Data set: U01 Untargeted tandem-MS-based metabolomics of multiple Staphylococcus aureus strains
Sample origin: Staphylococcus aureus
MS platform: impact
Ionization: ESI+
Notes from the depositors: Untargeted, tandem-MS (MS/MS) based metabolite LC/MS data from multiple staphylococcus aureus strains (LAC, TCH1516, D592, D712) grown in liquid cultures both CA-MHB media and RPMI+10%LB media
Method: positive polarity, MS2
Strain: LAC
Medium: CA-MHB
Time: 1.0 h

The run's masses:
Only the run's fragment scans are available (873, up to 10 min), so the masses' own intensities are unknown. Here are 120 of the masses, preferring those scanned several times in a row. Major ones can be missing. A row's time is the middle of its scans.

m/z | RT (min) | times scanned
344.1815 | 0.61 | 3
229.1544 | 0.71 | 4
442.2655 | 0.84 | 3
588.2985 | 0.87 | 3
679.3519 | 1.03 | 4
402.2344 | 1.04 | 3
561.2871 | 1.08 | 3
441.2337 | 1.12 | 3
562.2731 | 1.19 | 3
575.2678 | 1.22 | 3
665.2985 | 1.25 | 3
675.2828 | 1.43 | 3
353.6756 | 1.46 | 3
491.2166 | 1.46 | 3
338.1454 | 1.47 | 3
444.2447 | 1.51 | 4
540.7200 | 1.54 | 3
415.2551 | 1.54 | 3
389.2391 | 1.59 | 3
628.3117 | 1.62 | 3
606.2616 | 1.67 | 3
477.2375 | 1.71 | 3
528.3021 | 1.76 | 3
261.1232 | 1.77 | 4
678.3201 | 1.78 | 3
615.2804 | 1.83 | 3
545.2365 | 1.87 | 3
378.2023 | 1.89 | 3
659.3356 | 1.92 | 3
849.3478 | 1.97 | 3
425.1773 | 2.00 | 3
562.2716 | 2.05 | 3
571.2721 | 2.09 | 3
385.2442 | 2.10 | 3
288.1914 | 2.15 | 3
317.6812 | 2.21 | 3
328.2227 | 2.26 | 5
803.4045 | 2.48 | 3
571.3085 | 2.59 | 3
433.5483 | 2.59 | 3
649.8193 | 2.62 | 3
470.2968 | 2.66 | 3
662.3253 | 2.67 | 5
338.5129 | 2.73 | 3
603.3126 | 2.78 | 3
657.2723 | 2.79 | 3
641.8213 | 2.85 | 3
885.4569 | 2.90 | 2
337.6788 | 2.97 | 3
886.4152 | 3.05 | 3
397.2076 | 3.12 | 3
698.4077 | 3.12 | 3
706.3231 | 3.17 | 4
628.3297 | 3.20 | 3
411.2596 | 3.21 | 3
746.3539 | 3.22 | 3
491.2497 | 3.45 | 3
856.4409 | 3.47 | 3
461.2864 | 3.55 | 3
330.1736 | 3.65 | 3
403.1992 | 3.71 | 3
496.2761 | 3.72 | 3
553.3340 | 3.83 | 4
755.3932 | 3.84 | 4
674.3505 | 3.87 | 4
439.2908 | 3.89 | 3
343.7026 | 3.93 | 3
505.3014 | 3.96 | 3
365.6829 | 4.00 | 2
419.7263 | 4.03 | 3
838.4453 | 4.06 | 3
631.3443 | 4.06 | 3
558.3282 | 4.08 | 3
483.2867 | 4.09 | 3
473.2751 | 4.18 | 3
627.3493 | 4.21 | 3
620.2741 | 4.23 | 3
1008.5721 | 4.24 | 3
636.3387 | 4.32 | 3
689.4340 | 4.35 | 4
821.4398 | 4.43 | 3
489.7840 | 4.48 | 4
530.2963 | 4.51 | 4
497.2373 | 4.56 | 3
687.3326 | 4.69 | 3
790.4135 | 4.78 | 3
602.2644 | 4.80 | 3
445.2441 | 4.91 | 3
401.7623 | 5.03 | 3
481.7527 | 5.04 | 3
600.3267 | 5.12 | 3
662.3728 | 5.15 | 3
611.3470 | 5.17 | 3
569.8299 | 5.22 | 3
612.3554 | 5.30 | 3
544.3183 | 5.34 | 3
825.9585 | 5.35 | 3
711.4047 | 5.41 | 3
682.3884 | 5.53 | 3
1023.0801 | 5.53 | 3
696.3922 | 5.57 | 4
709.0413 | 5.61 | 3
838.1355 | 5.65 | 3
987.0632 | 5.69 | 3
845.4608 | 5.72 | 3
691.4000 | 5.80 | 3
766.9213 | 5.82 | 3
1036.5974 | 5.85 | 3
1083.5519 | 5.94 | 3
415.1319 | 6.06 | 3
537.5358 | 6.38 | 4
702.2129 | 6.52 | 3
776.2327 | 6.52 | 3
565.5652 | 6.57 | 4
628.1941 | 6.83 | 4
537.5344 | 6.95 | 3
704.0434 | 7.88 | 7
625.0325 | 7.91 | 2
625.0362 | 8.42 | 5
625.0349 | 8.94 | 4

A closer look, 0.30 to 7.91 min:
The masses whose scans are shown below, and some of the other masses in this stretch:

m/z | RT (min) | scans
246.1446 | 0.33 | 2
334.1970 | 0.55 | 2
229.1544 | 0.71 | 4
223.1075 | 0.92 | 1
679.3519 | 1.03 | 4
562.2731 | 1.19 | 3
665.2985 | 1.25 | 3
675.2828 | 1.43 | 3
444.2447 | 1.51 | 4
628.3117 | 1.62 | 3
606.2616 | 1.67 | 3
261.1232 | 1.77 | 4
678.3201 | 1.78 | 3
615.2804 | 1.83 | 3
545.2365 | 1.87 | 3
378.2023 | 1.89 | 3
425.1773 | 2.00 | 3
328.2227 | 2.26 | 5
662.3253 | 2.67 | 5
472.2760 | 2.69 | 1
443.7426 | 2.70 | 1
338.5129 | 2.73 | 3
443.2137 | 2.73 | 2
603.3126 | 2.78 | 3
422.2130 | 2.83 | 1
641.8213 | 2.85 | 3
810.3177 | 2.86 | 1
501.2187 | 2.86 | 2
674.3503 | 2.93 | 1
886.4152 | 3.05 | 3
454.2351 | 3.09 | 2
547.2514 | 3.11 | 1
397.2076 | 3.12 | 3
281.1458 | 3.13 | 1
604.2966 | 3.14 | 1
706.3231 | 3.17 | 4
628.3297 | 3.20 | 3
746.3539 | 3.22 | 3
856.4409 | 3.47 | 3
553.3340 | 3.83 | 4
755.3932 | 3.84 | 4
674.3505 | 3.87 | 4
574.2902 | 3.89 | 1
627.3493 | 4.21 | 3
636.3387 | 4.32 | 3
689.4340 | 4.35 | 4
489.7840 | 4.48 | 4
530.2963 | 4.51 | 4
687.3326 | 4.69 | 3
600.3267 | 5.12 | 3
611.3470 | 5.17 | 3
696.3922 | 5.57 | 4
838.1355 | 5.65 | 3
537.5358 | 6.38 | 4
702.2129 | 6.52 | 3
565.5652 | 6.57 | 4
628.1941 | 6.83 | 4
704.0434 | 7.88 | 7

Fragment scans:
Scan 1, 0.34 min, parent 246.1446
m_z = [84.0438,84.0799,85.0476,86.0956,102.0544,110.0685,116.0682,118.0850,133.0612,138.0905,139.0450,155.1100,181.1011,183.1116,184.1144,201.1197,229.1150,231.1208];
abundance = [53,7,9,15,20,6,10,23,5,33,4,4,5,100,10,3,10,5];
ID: Likely formula C10H19N3O4 ([M+H]+, ion C10H20N3O4+). Class: Carboxylic acids and derivatives.

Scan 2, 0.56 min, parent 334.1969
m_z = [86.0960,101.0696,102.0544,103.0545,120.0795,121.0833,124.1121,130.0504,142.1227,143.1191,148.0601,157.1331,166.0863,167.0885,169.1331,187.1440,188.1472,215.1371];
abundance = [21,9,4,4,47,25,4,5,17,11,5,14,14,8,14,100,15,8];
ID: Likely formula C14H27N3O6 ([M+H]+, ion C14H28N3O6+).

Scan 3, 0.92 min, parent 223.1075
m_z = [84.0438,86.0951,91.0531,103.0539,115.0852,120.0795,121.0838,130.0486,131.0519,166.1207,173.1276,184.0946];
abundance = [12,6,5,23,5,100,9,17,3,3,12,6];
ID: Likely formula C11H14N2O3 ([M+H]+, ion C11H15N2O3+). Class: Carboxylic acids and derivatives.
Possible structures for C11H14N2O3 [M+H]+ (probability):
  0.46 Glycyl-phenylalanine, NCC(=O)NC(Cc1ccccc1)C(=O)O
  0.54 none of these

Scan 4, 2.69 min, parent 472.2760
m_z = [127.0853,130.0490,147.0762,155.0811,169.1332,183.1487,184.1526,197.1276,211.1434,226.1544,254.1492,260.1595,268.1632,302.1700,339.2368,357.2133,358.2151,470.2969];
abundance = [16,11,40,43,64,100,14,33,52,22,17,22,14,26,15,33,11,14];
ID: Likely formula C21H37N5O7 ([M+H]+, ion C21H38N5O7+). Class: Polypeptides.

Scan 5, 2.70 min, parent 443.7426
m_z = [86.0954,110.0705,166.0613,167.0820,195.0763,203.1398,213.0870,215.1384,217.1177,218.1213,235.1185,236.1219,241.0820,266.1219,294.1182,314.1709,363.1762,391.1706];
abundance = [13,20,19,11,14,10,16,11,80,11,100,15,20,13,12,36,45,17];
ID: Small ions: 86.0954 C5H12N+.

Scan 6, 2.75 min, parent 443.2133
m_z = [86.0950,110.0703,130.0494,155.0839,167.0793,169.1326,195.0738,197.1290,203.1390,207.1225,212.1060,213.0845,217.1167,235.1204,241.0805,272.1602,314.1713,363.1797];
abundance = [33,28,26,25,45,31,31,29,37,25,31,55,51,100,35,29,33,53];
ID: Neutral losses: C5H7NO3 to 314.1713. Likely formula C19H32N4O9 ([M+H-H2O]+, ion C19H31N4O8+). A better scan would help confirm this.

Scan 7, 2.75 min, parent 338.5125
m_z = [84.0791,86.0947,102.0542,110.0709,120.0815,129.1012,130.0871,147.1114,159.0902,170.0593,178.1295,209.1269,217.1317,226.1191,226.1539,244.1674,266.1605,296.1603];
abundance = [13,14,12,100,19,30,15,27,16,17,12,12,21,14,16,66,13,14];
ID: Small ions: 102.0542 C4H8NO2+, 86.0947 C5H12N+, 84.0791 C5H10N+.

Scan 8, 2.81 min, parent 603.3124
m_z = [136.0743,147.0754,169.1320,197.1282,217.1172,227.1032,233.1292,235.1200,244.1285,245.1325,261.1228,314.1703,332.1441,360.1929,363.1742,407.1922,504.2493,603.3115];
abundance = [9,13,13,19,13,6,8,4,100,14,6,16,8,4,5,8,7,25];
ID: Likely CC(C)C(N)C(=O)N1CCCC1C(=O)NC(Cc1ccc(O)cc1)C(=O)N1CCCC1C(=O)NC(CCC(N)=O)C(=O)O or a close isomer (C29H42N6O8, [M+H]+). Class: Polypeptides.

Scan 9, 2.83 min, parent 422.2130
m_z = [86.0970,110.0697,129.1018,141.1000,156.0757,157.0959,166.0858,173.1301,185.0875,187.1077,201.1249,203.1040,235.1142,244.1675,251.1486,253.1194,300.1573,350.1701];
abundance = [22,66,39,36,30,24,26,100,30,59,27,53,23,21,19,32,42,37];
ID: Small ions: 86.0970 C5H12N+.

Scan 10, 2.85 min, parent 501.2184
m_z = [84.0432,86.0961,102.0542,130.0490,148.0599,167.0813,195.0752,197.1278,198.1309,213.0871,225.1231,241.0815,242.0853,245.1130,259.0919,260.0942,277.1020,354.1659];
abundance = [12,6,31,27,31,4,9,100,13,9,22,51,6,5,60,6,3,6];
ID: Likely formula C21H32N4O10 ([M+H]+, ion C21H33N4O10+). Class: Polypeptides.
Possible structures for C21H32N4O10 [M+H]+ (probability):
  0.08 CC(C)CC(NC(=O)C1CCC(=O)N1)C(=O)NC(CCC(=O)O)C(=O)NC(CCC(=O)O)C(=O)O (in silico)
  0.07 CCC(C)C(NC(=O)C1CCC(=O)N1)C(=O)NC(CCC(=O)O)C(=O)NC(CCC(=O)O)C(=O)O (in silico)
  0.85 none of these

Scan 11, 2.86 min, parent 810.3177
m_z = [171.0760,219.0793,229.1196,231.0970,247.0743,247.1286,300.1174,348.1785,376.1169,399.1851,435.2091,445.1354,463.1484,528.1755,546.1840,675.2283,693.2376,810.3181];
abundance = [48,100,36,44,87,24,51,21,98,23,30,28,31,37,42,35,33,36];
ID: Tentative composition C31H52N7O16S+.
Possible structures for C31H51N7O16S [M+H]+ (probability):
  0.12 CSCCC(NC(=O)C(N)CC(=O)O)C(=O)NC(CCC(=O)O)C(=O)NC(CO)C(=O)NC(C(=O)NC(CCC(=O)O)C(=O)NC(C(=O)O)C(C)C)C(C)O (in silico)
  0.88 none of these

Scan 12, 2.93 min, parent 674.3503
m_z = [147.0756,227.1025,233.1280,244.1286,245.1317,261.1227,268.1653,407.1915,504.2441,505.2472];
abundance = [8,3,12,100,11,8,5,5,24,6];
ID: Tentatively CC(N)C(=O)NC(C(=O)N1CCCC1C(=O)NC(Cc1ccc(O)cc1)C(=O)N1CCCC1C(=O)NC(CCC(N)=O)C(=O)O)C(C)C or a related isomer (C32H47N7O9, [M+H]+).

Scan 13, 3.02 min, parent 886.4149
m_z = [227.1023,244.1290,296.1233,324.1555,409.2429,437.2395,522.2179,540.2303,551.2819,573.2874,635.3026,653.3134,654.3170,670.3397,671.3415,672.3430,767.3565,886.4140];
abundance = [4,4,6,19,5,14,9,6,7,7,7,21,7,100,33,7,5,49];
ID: Likely formula C37H59N9O16 ([M+H]+, ion C37H60N9O16+).

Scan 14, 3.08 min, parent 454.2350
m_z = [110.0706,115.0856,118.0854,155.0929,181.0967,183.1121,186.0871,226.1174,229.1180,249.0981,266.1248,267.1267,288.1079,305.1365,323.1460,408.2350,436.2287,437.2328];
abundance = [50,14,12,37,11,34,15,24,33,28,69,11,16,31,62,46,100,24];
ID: Small ions: 118.0854 C5H12NO2+, 115.0856 C5H11N2O+.

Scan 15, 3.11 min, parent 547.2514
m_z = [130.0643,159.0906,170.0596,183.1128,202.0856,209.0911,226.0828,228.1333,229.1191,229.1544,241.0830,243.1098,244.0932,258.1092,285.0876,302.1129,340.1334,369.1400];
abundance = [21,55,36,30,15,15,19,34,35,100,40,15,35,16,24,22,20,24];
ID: Likely formula C25H34N6O8 ([M+H]+, ion C25H35N6O8+). Class: Polypeptides. A better scan would help confirm this.
Possible structures for C25H34N6O8 [M+H]+ (probability):
  0.19 CC(C)C(NC(=O)C(CCC(N)=O)NC(=O)C(CC(=O)O)NC(=O)C(N)Cc1c[nH]c2ccccc12)C(=O)O (in silico)
  0.81 none of these

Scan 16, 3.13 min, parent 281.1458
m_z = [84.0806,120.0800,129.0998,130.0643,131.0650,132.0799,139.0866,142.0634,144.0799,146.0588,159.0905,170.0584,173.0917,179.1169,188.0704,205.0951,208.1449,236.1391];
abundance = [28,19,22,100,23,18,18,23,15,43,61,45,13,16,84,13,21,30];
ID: Small ions: 84.0806 C5H10N+.

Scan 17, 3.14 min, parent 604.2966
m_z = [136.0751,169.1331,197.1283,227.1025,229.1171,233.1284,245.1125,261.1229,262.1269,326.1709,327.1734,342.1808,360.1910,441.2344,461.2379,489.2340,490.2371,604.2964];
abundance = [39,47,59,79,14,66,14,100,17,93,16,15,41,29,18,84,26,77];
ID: Likely beta-casochemotide-1, CC(C)C(NC(=O)C1CCCN1C(=O)C(N)Cc1ccc(O)cc1)C(=O)NC(CCC(=O)O)C(=O)N1CCCC1C(=O)O or a close isomer (C29H41N5O9, [M+H]+). Class: Polypeptides.

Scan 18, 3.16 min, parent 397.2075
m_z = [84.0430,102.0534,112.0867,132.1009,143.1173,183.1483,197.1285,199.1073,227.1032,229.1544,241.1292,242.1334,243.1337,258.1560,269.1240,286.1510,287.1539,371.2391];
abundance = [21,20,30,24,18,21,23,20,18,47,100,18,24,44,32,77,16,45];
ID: Tentative composition C18H29N4O6+. A better scan would help confirm this.

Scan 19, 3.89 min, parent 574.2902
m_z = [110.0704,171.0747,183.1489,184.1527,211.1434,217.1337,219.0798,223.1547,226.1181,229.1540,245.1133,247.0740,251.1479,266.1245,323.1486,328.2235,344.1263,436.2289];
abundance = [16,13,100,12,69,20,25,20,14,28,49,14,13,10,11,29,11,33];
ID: Likely formula C25H43N5O8S ([M+H]+, ion C25H44N5O8S+).

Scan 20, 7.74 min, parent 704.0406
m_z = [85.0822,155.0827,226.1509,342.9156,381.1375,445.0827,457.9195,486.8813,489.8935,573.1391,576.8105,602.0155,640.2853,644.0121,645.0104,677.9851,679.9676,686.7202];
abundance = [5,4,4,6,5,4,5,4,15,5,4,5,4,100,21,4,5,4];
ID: Best formula C19H21ClF3N3O20 as [M+H]+; not identified further.

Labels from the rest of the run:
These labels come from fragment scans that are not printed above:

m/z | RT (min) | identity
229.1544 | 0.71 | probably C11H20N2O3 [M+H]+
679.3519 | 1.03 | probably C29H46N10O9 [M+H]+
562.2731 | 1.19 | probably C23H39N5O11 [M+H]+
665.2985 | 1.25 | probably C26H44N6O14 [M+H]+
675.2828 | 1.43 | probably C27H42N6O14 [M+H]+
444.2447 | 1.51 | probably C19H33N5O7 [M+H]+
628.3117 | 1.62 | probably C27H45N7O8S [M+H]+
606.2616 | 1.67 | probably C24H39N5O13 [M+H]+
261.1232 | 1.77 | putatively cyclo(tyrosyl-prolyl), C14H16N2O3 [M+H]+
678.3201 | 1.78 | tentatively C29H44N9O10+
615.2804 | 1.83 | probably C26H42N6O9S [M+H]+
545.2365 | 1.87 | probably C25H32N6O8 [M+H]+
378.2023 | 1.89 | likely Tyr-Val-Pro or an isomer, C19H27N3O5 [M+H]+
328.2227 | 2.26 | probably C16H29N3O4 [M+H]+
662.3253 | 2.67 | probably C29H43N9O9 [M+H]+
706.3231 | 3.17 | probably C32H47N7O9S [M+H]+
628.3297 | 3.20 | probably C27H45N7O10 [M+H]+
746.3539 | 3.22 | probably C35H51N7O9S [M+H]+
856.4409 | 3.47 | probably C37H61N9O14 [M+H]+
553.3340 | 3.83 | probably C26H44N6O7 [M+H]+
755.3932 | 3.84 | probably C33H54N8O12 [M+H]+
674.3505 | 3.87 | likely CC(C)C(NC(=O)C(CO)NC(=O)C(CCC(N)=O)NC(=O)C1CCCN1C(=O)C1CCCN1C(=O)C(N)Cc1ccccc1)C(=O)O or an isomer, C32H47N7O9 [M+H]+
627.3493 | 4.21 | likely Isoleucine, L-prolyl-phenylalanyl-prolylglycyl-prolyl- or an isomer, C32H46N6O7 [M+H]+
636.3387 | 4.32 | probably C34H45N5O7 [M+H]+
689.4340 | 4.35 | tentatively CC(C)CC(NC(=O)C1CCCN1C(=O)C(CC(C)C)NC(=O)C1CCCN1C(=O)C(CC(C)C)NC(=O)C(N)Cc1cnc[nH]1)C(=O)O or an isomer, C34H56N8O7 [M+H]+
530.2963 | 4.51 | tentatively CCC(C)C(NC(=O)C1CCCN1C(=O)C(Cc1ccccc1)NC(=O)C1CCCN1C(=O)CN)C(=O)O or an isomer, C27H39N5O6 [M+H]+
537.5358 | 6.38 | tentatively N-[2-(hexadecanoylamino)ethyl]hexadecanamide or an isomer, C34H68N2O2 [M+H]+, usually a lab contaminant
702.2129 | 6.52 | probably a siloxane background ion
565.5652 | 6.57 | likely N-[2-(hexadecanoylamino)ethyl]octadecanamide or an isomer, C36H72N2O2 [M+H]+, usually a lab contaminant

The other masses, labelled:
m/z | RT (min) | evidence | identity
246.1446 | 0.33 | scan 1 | probably C10H19N3O4 [M+H]+
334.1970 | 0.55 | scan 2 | probably C14H27N3O6 [M+H]+
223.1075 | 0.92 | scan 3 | probably C11H14N2O3 [M+H]+
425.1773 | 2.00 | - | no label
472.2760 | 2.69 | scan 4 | probably C21H37N5O7 [M+H]+
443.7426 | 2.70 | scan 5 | no label
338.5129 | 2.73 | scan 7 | no label
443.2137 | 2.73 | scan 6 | probably C19H32N4O9 [M+H-H2O]+
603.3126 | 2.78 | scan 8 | likely CC(C)C(N)C(=O)N1CCCC1C(=O)NC(Cc1ccc(O)cc1)C(=O)N1CCCC1C(=O)NC(CCC(N)=O)C(=O)O or an isomer, C29H42N6O8 [M+H]+
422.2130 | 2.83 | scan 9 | no label
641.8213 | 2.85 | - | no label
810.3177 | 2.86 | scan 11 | tentatively C31H52N7O16S+
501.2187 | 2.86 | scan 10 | probably C21H32N4O10 [M+H]+
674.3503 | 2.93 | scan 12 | tentatively CC(N)C(=O)NC(C(=O)N1CCCC1C(=O)NC(Cc1ccc(O)cc1)C(=O)N1CCCC1C(=O)NC(CCC(N)=O)C(=O)O)C(C)C or an isomer, C32H47N7O9 [M+H]+
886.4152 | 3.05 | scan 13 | probably C37H59N9O16 [M+H]+
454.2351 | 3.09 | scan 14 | no label
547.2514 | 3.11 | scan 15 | probably C25H34N6O8 [M+H]+
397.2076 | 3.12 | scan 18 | tentatively C18H29N4O6+
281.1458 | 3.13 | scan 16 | no label
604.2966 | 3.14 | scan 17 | likely beta-casochemotide-1 or an isomer, C29H41N5O9 [M+H]+
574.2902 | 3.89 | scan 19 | probably C25H43N5O8S [M+H]+
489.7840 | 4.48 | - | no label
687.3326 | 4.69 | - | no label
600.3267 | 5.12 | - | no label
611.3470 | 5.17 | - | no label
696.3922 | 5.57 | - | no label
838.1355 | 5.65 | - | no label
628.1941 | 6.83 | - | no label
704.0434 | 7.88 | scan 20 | probably C19H21ClF3N3O20 [M+H]+